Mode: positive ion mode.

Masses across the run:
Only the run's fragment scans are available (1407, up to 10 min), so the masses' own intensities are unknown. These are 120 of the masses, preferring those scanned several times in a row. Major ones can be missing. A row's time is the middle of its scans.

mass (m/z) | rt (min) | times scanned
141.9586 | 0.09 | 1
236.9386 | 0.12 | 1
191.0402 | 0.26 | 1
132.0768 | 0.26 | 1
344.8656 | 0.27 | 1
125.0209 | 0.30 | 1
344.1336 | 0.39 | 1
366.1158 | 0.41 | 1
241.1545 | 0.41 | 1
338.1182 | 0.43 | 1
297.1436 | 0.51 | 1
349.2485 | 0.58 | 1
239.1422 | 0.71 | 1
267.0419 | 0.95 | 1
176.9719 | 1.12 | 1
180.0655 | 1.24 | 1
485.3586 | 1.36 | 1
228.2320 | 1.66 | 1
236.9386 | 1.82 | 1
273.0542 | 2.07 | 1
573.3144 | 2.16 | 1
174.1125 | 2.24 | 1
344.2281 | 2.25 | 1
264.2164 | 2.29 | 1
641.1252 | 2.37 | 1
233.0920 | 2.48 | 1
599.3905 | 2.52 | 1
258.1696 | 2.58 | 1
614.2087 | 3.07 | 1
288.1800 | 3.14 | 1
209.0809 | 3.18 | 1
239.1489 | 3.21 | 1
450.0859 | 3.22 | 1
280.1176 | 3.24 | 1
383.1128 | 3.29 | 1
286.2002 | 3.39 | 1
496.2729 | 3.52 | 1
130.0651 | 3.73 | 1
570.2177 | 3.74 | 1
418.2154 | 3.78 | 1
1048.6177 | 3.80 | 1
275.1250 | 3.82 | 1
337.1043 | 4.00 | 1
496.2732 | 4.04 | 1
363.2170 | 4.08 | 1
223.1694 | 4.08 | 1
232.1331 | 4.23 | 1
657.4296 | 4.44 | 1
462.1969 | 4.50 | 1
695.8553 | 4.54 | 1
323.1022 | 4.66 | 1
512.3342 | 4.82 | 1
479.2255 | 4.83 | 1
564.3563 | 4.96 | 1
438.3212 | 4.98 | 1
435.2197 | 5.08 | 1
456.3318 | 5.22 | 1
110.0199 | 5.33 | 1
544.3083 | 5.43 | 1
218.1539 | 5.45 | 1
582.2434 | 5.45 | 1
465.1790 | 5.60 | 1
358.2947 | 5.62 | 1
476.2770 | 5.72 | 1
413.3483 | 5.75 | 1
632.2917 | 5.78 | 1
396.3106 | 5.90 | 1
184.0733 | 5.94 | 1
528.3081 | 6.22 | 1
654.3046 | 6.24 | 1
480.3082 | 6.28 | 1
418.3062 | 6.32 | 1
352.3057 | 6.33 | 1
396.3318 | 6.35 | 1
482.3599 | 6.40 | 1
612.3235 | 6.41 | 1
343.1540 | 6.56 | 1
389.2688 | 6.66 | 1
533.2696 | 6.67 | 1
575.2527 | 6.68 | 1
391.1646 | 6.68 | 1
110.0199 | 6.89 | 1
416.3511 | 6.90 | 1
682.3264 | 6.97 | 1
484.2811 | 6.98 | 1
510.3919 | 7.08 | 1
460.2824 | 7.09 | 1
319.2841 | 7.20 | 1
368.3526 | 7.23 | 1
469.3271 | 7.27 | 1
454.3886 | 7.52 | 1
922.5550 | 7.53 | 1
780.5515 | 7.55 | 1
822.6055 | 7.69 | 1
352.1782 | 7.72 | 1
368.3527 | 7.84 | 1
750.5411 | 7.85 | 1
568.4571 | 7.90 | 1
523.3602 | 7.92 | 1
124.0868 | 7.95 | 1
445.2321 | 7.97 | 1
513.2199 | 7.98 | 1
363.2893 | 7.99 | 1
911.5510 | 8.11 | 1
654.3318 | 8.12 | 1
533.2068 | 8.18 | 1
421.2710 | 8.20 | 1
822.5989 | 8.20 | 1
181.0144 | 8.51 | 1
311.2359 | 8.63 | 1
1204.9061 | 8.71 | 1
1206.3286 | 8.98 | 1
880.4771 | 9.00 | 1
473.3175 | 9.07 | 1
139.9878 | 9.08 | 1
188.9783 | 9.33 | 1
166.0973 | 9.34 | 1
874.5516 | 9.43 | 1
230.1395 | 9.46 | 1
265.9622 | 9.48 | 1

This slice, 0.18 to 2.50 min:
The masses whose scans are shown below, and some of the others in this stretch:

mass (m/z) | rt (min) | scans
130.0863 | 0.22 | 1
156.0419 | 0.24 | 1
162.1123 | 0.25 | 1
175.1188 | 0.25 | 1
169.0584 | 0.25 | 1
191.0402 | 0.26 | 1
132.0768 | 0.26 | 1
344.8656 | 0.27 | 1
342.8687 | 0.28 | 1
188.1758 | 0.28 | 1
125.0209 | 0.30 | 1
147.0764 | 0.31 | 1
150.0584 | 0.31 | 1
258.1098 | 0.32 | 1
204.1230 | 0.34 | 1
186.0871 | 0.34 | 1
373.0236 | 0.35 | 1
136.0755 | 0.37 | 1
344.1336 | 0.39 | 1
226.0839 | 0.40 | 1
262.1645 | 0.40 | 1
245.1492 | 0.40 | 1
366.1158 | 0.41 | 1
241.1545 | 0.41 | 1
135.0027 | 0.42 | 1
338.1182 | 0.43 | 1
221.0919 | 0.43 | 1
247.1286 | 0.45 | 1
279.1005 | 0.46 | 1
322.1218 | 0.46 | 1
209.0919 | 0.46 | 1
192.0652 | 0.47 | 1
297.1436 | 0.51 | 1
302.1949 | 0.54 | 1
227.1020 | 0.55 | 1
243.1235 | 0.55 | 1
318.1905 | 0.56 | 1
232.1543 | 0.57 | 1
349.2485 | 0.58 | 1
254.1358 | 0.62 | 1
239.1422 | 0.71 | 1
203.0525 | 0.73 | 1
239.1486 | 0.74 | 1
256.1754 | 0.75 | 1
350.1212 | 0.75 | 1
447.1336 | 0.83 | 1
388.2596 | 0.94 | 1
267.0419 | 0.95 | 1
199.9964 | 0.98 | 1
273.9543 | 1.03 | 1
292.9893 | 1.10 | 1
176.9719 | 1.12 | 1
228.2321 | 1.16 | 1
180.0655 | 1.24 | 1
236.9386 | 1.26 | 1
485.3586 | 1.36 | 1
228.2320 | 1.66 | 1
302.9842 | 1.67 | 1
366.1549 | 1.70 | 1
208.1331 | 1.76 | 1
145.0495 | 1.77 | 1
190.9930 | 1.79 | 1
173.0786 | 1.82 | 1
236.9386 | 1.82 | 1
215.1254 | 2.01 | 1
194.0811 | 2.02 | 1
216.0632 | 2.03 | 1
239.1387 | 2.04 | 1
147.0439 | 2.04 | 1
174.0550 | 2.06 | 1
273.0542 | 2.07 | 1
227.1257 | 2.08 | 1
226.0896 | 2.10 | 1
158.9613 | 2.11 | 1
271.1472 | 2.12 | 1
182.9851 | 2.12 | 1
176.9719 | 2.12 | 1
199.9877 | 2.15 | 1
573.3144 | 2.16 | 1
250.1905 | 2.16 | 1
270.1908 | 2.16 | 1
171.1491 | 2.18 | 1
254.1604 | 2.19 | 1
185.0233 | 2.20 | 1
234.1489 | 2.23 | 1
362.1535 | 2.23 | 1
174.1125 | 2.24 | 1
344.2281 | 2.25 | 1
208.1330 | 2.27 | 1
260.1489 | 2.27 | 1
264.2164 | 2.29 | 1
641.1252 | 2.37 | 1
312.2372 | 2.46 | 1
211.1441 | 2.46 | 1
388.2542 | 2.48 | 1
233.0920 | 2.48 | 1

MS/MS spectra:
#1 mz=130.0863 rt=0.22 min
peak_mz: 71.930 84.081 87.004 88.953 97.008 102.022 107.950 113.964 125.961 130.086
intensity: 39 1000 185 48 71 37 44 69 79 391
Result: Likely formula C6H11NO2 ([M+H]+, ion C6H12NO2+). Class: Carboxylic acids and derivatives.
Peak assignments: 84.081 C5H10N+ (CH2O2 lost) | 130.086 precursor
Chance of each structure for C6H11NO2 [M+H]+: 0.48 Pipecolic acid, O=C(O)C1CCCCN1 | 0.04 N-Methyl-L-proline, CN1CCCC1C(=O)O | 0.48 something else

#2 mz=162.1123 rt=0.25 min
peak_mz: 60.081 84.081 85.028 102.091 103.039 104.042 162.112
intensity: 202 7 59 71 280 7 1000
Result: Ion formula C7H16NO3+; adduct and structure open.
Peak assignments: 60.081 C3H10N+ (C4H6O3 lost) | 85.028 C4H5O2+ | 102.091 C5H12NO+ (C2H4O2 lost) | 103.039 C4H7O3+ (C3H9N lost) | 162.112 precursor

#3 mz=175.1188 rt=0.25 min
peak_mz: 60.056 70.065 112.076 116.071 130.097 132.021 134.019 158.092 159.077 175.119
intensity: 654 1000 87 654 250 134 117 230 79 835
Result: Neutral formula C6H14N4O2 ([M+H]+); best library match Arginine, SMILES N=C(N)NCCCC(N)C(=O)O. Belongs to Carboxylic acids and derivatives.
Peak assignments: 70.065 C4H8N+ (C2H7N3O2 lost) | 116.071 C5H10NO2+ (CH5N3 lost) | 130.097 C5H12N3O+ (CH3NO lost) | 158.092 C6H12N3O2+ (NH3 lost) | 175.119 precursor

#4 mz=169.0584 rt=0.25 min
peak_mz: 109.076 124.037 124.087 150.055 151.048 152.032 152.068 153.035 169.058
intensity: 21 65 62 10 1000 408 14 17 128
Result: C5H10N2O3, seen as [M+Na]+; assigned to Glutamine, NC(=O)CCC(N)C(=O)O. Class: Carboxylic acids and derivatives.
Peak assignments: 124.037 C4H7NNaO2+ (CH3NO lost) | 151.048 C5H8N2NaO2+ (H2O lost) | 152.032 C5H7NNaO3+ (NH3 lost) | 169.058 precursor
Chance of each structure for C5H10N2O3 [M+Na]+: 0.94 Glutamine, NC(=O)CCC(N)C(=O)O | 0.06 something else

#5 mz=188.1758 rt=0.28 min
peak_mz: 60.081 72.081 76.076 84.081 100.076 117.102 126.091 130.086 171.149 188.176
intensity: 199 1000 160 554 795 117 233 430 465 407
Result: [M+H]+ of C9H21N3O. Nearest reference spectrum N1-Acetylspermidine, CC(=O)NCCCNCCCCN; the fit is partial, so an isomer is as likely. Class: Carboximidic acids and derivatives.
Peak assignments: 60.081 C3H10N+ (C6H12N2O lost) | 72.081 C4H10N+ (C5H12N2O lost) | 84.081 C5H10N+ (C4H12N2O lost) | 100.076 C5H10NO+ (C4H12N2 lost) | 117.102 C5H13N2O+ (C4H9N lost) | 171.149 C9H19N2O+ (NH3 lost) | 188.176 precursor

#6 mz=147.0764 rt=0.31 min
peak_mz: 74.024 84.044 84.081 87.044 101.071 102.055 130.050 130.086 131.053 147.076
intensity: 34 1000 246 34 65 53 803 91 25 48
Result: Comes out with scan 4, and the two masses fit one molecule, C5H10N2O3, as [M+Na]+ there and [M+H]+ here. [M+H]+ of Glutamine (C5H10N2O3); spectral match. NC(=O)CCC(N)C(=O)O. (Carboxylic acids and derivatives).
Peak assignments: 84.044 C4H6NO+ (CH5NO2 lost) | 101.071 C4H9N2O+ (CH2O2 lost) | 102.055 C4H8NO2+ (CH3NO lost) | 130.050 C5H8NO3+ (NH3 lost) | 147.076 precursor

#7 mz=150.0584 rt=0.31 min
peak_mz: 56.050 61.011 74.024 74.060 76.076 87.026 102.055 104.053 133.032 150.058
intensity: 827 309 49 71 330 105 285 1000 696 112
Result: Methionine, C5H11NO2S, [M+H]+, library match (level 2). SMILES C(CSC)C(N)C(=O)O. (Carboxylic acids and derivatives).
Peak assignments: 56.050 C3H6N+ (C2H6O2S lost) | 61.011 C2H5S+ (C3H7NO2 lost) | 74.024 C2H4NO2+ (C3H8S lost) | 74.060 C3H8NO+ (C2H4OS lost) | 87.026 C4H7S+ (CH5NO2 lost) | 102.055 C4H8NO2+ (CH4S lost) | 104.053 C4H10NS+ (CH2O2 lost) | 133.032 C5H9O2S+ (NH3 lost) | 150.058 precursor

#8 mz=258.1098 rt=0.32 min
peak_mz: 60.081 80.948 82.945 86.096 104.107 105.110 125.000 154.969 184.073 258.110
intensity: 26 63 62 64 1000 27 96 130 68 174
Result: Putatively Glycero-3-phosphocholine (C8H21NO6P, [M]+): C[N+](C)(C)CCOP(=O)(O)OCC(O)CO. Belongs to Lipids and lipid-like molecules / Glycerophospholipids.
Peak assignments: 60.081 C3H10N+ (C5H11O6P lost) | 86.096 C5H12N+ (C3H9O6P lost) | 104.107 C5H14NO+ (C3H7O5P lost) | 125.000 C2H6O4P+ (C6H15NO2 lost) | 184.073 C5H15NO4P+ (C3H6O2 lost) | 258.110 precursor

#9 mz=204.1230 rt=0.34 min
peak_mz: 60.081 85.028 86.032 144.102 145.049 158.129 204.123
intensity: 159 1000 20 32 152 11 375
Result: Ion formula C9H18NO4+; adduct and structure open. Class: Carboxylic acids and derivatives.
Peak assignments: 60.081 C3H10N+ (C6H8O4 lost) | 85.028 C4H5O2+ (C5H13NO2 lost) | 145.049 C6H9O4+ (C3H9N lost) | 204.123 precursor

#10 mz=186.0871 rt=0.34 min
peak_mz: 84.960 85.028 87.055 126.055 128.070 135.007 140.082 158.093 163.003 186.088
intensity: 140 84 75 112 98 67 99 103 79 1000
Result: Ion formula C7H12N3O3+; adduct and structure open.
Peak assignments: 85.028 C4H5O2+ (C3H7N3O lost) | 87.055 C3H7N2O+ (C4H5NO2 lost) | 126.055 C6H8NO2+ (CH4N2O lost) | 128.070 C6H10NO2+ (CH2N2O lost) | 140.082 C6H10N3O+ (CH2O2 lost) | 158.093 C6H12N3O2+ (CO lost) | 186.088 precursor

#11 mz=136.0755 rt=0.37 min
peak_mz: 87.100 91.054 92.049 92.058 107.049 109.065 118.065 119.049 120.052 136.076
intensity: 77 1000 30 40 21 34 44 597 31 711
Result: Ion formula C8H10NO+; adduct and structure open.
Peak assignments: 91.054 C7H7+ (CH3NO lost) | 118.065 C8H8N+ (H2O lost) | 119.049 C8H7O+ (NH3 lost) | 136.076 precursor

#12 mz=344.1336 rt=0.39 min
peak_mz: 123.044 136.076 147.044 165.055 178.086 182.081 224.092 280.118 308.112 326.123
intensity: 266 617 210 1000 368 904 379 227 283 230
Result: Ion formula C15H22NO8+; adduct and structure open. Class: Carboxylic acids and derivatives.
Peak assignments: 123.044 C7H7O2+ | 136.076 C8H10NO+ | 147.044 C9H7O2+ (C6H15NO6 lost) | 165.055 C9H9O3+ (C6H13NO5 lost) | 178.086 C10H12NO2+ (C5H10O6 lost) | 182.081 C9H12NO3+ (C6H10O5 lost) | 224.092 C11H14NO4+ (C4H8O4 lost) | 280.118 C14H18NO5+ (CH2O2 + H2O lost) | 308.112 C15H18NO6+ (2 H2O lost) | 326.123 C15H20NO7+ (H2O lost)

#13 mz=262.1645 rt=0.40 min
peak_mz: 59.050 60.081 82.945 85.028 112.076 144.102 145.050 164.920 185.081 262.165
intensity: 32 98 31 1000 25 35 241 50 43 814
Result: Level 3: CAR 5:0;O | C12H23NO5 | [M+H]+. The places of the oxygens and of any double bond are not determined.
Peak assignments: 60.081 C3H10N+ | 85.028 C4H5O2+ (C8H19NO3 lost) | 145.050 C6H9O4+ (C6H15NO lost) | 185.081 C9H13O4+ | 262.165 precursor

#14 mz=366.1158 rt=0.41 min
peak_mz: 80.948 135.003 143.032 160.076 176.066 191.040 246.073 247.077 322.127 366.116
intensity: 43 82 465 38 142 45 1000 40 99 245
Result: Likely formula C15H21NO8 ([M+Na]+, ion C15H21NNaO8+). Class: Carboxylic acids and derivatives.
Peak assignments: 143.032 C4H8NaO4+ | 246.073 C11H13NNaO4+ (C4H8O4 lost) | 322.127 C14H21NNaO6+ (CO2 lost) | 366.116 precursor
Chance of each structure for C15H21NO8 [M+Na]+: 0.09 O=CC(NC(Cc1ccc(O)cc1)C(=O)O)C(O)C(O)C(O)CO (in silico) | 0.07 N-(1-deoxy-fructopyranos-1-yl)-tyrosine betaine, O=C(O)C(Cc1ccc(O)cc1)NCC1(O)OCC(O)C(O)C1O | 0.03 O=C(O)C(Cc1ccc(O)cc1)N=CC(O)C(O)C(O)C(O)CO (in silico) | 0.81 something else

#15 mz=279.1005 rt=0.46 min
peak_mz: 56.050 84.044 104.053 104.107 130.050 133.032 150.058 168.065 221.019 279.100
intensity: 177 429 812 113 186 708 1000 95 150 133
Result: Neutral formula C10H18N2O5S ([M+H]+); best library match gamma-Glutamylmethionine, SMILES CSCCC(N=C(O)CCC(N)C(=O)O)C(=O)O. Belongs to Carboxylic acids and derivatives.
Peak assignments: 56.050 C3H6N+ | 84.044 C4H6NO+ (C6H13NO4S lost) | 104.053 C4H10NS+ (C6H9NO5 lost) | 130.050 C5H8NO3+ (C5H11NO2S lost) | 133.032 C5H9O2S+ (C5H10N2O3 lost) | 150.058 C5H12NO2S+ (C5H7NO3 lost) | 168.065 C8H10NO3+ | 279.100 precursor

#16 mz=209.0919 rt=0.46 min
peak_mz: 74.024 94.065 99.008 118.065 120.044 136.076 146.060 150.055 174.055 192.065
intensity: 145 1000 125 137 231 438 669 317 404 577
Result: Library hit: Kynurenine; C10H12N2O3; [M+H]+; Nc1ccccc1C(=O)CC(N)C(=O)O. Belongs to Organic oxygen compounds / Organooxygen compounds.
Peak assignments: 74.024 C2H4NO2+ (C8H9NO lost) | 94.065 C6H8N+ (C4H5NO3 lost) | 99.008 C4H3O3+ (C6H10N2 lost) | 118.065 C8H8N+ (C2H5NO3 lost) | 120.044 C7H6NO+ (C3H7NO2 lost) | 136.076 C8H10NO+ (C2H3NO2 lost) | 146.060 C9H8NO+ (CH5NO2 lost) | 150.055 C8H8NO2+ (C2H5NO lost) | 174.055 C10H8NO2+ (H2O + NH3 lost) | 192.065 C10H10NO3+ (NH3 lost)

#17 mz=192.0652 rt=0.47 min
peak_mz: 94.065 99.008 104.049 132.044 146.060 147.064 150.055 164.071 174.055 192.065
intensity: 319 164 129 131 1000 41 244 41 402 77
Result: Appears at about the same time as scan 16, and the two masses fit one molecule, C10H12N2O3, as [M+H]+ there and [M+H-NH3]+ here. That would make the ion C10H10NO3+.
Peak assignments: 94.065 C6H8N+ (C4H2O3 lost) | 99.008 C4H3O3+ (C6H7N lost) | 104.049 C7H6N+ (C3H4O3 lost) | 132.044 C8H6NO+ (C2H4O2 lost) | 146.060 C9H8NO+ (CH2O2 lost) | 150.055 C8H8NO2+ (C2H2O lost) | 164.071 C9H10NO2+ (CO lost) | 174.055 C10H8NO2+ (H2O lost) | 192.065 precursor

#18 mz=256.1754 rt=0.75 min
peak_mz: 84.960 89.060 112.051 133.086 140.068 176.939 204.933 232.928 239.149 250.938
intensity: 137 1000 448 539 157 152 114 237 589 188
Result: [M+NH4]+ of C10H22O6, probably pentaethylene glycol, OCCOCCOCCOCCOCCO. Class: Organooxygen compounds.
Peak assignments: 89.060 C4H9O2+ | 133.086 C6H13O3+ | 239.149 C10H23O6+ (NH3 lost)
Chance of each structure for C10H22O6 [M+NH4]+: 0.82 pentaethylene glycol, OCCOCCOCCOCCOCCO | 0.18 something else

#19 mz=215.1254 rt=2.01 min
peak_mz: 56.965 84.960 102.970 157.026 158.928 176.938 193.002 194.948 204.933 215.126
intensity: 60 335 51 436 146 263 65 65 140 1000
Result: Reads as inorganic or metal-containing ion. A better scan would help confirm this.

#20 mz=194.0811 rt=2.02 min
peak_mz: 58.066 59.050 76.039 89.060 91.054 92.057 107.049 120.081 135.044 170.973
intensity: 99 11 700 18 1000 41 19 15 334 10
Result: C10H11NO3, seen as [M+H]+; assigned to Phenylacetylglycine, O=C(O)CNC(=O)Cc1ccccc1. Class: Carboxylic acids and derivatives.
Peak assignments: 58.066 C3H8N+ (C7H4O3 lost) | 76.039 C2H6NO2+ (C8H6O lost) | 91.054 C7H7+ benzyl/tropylium | 135.044 C8H7O2+ (C2H5NO lost)
Chance of each structure for C10H11NO3 [M+H]+: 0.93 Phenylacetylglycine, O=C(O)CNC(=O)Cc1ccccc1 | 0.07 something else

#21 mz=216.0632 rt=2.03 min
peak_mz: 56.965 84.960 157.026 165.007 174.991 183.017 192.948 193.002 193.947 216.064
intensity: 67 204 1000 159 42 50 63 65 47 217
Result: Comes out with scan 20, and together they fit one molecule, C10H11NO3, as [M+H]+ there and [M+Na]+ here. [M+Na]+ of C10H11NO3, probably Phenylacetylglycine, O=C(O)CNC(=O)Cc1ccccc1. Class: Carboxylic acids and derivatives. This ion alone may not settle the call.
Peak assignments: 157.026 C8H6NaO2+ (C2H5NO lost) | 216.064 precursor

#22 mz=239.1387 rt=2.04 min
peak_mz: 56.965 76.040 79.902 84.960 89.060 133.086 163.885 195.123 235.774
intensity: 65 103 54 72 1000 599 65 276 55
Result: Likely formula C12H18N2O3 ([M+H]+, ion C12H19N2O3+). Class: Carboxylic acids and derivatives. A better scan would help confirm this.
Peak assignments: 76.040 C2H6NO2+ (C10H13NO lost)

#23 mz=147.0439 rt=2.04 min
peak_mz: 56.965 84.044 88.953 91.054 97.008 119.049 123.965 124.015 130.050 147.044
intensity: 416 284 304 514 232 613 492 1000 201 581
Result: Mass differences fit CO to 119.049. By mass alone: 91.054 C7H7+, 84.044 C4H6NO+.

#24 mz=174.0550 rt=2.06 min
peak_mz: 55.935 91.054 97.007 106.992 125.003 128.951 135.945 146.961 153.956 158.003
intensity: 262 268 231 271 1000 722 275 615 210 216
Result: Ion formula C10H8NO2+; adduct and structure open. A better scan would help confirm this. Much of the strong signal is not assigned to this ion.

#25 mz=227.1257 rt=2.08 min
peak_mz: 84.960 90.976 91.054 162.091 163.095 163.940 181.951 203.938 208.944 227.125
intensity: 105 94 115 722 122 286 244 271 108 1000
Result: Reads as inorganic or metal-containing ion.

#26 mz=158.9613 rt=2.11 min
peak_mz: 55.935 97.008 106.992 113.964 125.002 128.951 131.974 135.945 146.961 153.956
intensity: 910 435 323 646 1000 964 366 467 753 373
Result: Reads as salt cluster ion.

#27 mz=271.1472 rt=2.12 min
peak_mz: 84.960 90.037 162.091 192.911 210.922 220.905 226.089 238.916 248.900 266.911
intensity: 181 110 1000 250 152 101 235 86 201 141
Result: Candidate ion formulas, none certain: C13H23N2O2S+ 0.12. Mass differences fit C2H7N to 226.089.

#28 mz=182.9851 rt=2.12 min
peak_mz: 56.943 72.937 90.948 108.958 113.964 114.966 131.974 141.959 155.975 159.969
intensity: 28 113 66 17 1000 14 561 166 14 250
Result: Reads as inorganic or metal-containing ion.

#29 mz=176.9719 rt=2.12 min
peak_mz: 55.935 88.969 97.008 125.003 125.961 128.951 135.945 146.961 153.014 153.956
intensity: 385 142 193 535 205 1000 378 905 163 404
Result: Reads as inorganic or metal-containing ion.

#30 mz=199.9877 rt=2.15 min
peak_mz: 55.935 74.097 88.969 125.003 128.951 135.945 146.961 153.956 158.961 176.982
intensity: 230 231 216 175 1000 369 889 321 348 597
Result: Reads as inorganic or metal-containing ion.

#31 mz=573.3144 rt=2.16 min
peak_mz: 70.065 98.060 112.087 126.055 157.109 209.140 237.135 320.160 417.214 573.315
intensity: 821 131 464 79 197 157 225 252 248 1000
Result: [M+H]+ of C27H40N8O6; a weak lead is NC(N)=NCCCC(N)C(=O)N1CCCC1C(=O)N1CCCC1C(=O)NCC(=O)NC(Cc1ccccc1)C(=O)O or something close to it. Class: Polypeptides.
Peak assignments: 70.065 C4H8N+ | 98.060 C5H8NO+ | 112.087 C5H10N3+ | 126.055 C6H8NO2+ | 157.109 C6H13N4O+ | 209.140 C10H17N4O+ | 237.135 C11H17N4O2+ | 320.160 C16H22N3O4+ | 417.214 C21H29N4O5+ (C6H12N4O lost) | 573.315 precursor

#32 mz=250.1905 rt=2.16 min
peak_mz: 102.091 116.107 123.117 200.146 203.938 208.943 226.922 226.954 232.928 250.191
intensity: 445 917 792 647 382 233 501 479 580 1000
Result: By mass alone: 123.117 C9H15+, 102.091 C5H12NO+.

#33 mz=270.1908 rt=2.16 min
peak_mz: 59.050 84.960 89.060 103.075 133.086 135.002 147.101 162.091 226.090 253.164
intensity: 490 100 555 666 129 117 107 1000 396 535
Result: Ion formula C11H28NO6+; adduct and structure open. Class: Organooxygen compounds.
Peak assignments: 59.050 C3H7O+ | 89.060 C4H9O2+ | 103.075 C5H11O2+ | 133.086 C6H13O3+ | 147.101 C7H15O3+ | 253.164 C11H25O6+ (NH3 lost)

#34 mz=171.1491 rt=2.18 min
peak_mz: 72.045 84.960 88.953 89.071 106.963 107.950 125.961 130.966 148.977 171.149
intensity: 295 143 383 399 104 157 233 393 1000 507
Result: Best ion formula, uncertain: C9H19N2O+. Much of the strong signal is not assigned to this ion.

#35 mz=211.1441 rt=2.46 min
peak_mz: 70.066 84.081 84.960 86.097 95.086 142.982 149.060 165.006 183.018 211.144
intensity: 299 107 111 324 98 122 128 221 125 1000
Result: Likely formula C11H18N2O2 ([M+H]+, ion C11H19N2O2+).

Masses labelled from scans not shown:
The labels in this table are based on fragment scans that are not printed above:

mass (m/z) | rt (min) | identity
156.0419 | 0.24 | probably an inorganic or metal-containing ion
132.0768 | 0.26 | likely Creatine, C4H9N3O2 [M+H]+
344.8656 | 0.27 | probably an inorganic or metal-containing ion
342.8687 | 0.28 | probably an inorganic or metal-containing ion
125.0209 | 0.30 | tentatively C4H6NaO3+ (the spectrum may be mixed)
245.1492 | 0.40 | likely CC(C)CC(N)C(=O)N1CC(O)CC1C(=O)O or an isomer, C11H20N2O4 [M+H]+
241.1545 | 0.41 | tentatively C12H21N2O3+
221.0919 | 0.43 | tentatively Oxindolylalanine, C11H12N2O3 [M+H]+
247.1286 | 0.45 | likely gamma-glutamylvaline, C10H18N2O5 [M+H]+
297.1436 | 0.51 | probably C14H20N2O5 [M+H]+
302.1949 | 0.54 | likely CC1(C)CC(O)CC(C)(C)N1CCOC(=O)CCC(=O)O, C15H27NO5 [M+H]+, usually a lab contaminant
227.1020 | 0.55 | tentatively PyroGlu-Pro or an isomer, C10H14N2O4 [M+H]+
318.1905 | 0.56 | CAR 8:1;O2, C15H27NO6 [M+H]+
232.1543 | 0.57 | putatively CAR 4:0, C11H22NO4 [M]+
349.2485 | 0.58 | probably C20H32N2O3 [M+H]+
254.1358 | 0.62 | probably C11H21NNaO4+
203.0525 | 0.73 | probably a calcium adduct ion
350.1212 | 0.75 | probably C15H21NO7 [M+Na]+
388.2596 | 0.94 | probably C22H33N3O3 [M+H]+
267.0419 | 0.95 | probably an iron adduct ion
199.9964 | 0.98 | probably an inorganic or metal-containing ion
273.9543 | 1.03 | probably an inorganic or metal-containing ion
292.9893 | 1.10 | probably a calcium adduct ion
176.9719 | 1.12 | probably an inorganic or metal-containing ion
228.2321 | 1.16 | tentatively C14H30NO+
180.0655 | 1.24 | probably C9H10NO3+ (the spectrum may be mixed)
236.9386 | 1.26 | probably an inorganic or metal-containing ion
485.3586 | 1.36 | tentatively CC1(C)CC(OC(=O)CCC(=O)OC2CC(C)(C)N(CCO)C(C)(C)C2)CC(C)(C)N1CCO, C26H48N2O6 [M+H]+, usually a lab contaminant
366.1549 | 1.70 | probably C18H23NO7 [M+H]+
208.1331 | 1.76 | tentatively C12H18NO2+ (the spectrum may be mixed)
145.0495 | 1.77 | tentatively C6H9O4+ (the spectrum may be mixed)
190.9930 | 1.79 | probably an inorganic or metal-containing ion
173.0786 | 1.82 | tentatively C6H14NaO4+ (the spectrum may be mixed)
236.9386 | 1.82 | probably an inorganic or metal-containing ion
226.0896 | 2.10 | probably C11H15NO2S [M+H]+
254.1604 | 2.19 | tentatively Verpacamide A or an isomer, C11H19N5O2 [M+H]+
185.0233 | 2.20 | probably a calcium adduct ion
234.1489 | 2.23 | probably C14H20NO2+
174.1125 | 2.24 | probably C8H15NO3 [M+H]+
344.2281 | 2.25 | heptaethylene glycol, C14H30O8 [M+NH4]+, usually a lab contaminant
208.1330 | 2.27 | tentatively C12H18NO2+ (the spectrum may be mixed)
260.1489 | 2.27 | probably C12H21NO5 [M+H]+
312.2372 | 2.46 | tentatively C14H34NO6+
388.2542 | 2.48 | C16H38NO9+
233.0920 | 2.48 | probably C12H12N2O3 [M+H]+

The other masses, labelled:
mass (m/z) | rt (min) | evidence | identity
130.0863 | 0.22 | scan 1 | probably C6H11NO2 [M+H]+
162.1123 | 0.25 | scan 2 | C7H16NO3+
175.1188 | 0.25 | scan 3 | putatively Arginine, C6H14N4O2 [M+H]+
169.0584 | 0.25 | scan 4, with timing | probably [M+Na]+ of the molecule that gives 147.0764 (putatively Glutamine)
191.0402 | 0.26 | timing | probably [M+2Na-H]+ of the molecule that gives 147.0764 (putatively Glutamine)
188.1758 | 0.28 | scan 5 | tentatively N1-Acetylspermidine or an isomer, C9H21N3O [M+H]+
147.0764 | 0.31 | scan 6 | putatively Glutamine, C5H10N2O3 [M+H]+
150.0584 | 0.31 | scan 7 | putatively Methionine, C5H11NO2S [M+H]+
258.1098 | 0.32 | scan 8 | putatively Glycero-3-phosphocholine, C8H21NO6P [M]+
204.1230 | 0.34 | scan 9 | C9H18NO4+
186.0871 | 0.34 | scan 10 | C7H12N3O3+
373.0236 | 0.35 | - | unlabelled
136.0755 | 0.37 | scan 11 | C8H10NO+
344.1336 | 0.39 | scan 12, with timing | probably [M+H]+ of the molecule that gives 366.1158 (C15H21NO8)
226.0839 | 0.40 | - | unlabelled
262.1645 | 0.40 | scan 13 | CAR 5:0;O, C12H23NO5 [M+H]+
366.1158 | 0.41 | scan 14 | probably C15H21NO8 [M+Na]+
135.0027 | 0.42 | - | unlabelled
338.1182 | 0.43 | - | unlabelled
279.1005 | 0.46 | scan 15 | putatively gamma-Glutamylmethionine, C10H18N2O5S [M+H]+
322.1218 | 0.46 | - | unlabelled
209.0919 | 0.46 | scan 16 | putatively Kynurenine, C10H12N2O3 [M+H]+
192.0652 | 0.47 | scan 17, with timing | probably [M+H-NH3]+ of the molecule that gives 209.0919 (putatively Kynurenine)
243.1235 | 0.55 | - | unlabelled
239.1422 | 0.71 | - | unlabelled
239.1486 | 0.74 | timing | probably [M+H]+ of the molecule that gives 256.1754 (likely pentaethylene glycol), usually a lab contaminant
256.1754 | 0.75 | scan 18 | likely pentaethylene glycol, C10H22O6 [M+NH4]+, usually a lab contaminant
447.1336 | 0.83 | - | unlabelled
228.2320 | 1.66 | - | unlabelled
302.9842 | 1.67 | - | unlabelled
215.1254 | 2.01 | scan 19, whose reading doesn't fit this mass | unlabelled
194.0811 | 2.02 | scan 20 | Phenylacetylglycine, C10H11NO3 [M+H]+
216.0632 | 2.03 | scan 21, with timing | probably [M+Na]+ of the molecule that gives 194.0811 (Phenylacetylglycine)
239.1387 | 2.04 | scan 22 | probably C12H18N2O3 [M+H]+
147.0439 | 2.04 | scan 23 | unlabelled
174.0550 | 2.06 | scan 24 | probably C10H8NO2+ (the spectrum may be mixed)
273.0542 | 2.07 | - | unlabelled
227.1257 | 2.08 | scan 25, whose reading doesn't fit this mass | unlabelled
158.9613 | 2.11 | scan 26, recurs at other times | probably a salt cluster ion (perhaps background, or a peak's tail)
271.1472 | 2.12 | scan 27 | unlabelled
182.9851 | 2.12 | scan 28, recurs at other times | probably an inorganic or metal-containing ion (perhaps background, or a peak's tail)
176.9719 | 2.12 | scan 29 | probably an inorganic or metal-containing ion
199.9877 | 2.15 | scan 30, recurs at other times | probably an inorganic or metal-containing ion (perhaps background, or a peak's tail)
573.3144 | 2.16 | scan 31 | tentatively NC(N)=NCCCC(N)C(=O)N1CCCC1C(=O)N1CCCC1C(=O)NCC(=O)NC(Cc1ccccc1)C(=O)O or an isomer, C27H40N8O6 [M+H]+
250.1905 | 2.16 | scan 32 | unlabelled
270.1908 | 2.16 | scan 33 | C11H28NO6+
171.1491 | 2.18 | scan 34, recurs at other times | tentatively C9H19N2O+ (the spectrum may be mixed) (perhaps background, or a peak's tail)
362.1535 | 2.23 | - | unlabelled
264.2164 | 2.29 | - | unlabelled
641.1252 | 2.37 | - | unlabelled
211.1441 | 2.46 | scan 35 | probably C11H18N2O2 [M+H]+

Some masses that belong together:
- At 0.31 min, 3 masses probably come from one molecule, putatively Glutamine (C5H10N2O3): 147.0764 [M+H]+, 169.0584 [M+Na]+ and 191.0402 [M+2Na-H]+.
- At 0.41 min, 2 masses probably come from one molecule, C15H21NO8: 366.1158 [M+Na]+ and 344.1336 [M+H]+.
- At 0.46 min, 2 masses probably come from one molecule, putatively Kynurenine (C10H12N2O3): 209.0919 [M+H]+ and 192.0652 [M+H-NH3]+.
- At 0.75 min, 2 masses probably come from one molecule, likely pentaethylene glycol (C10H22O6), usually a lab contaminant: 256.1754 [M+NH4]+ and 239.1486 [M+H]+.
- At 2.02 min, 2 masses probably come from one molecule, Phenylacetylglycine (C10H11NO3): 194.0811 [M+H]+ and 216.0632 [M+Na]+.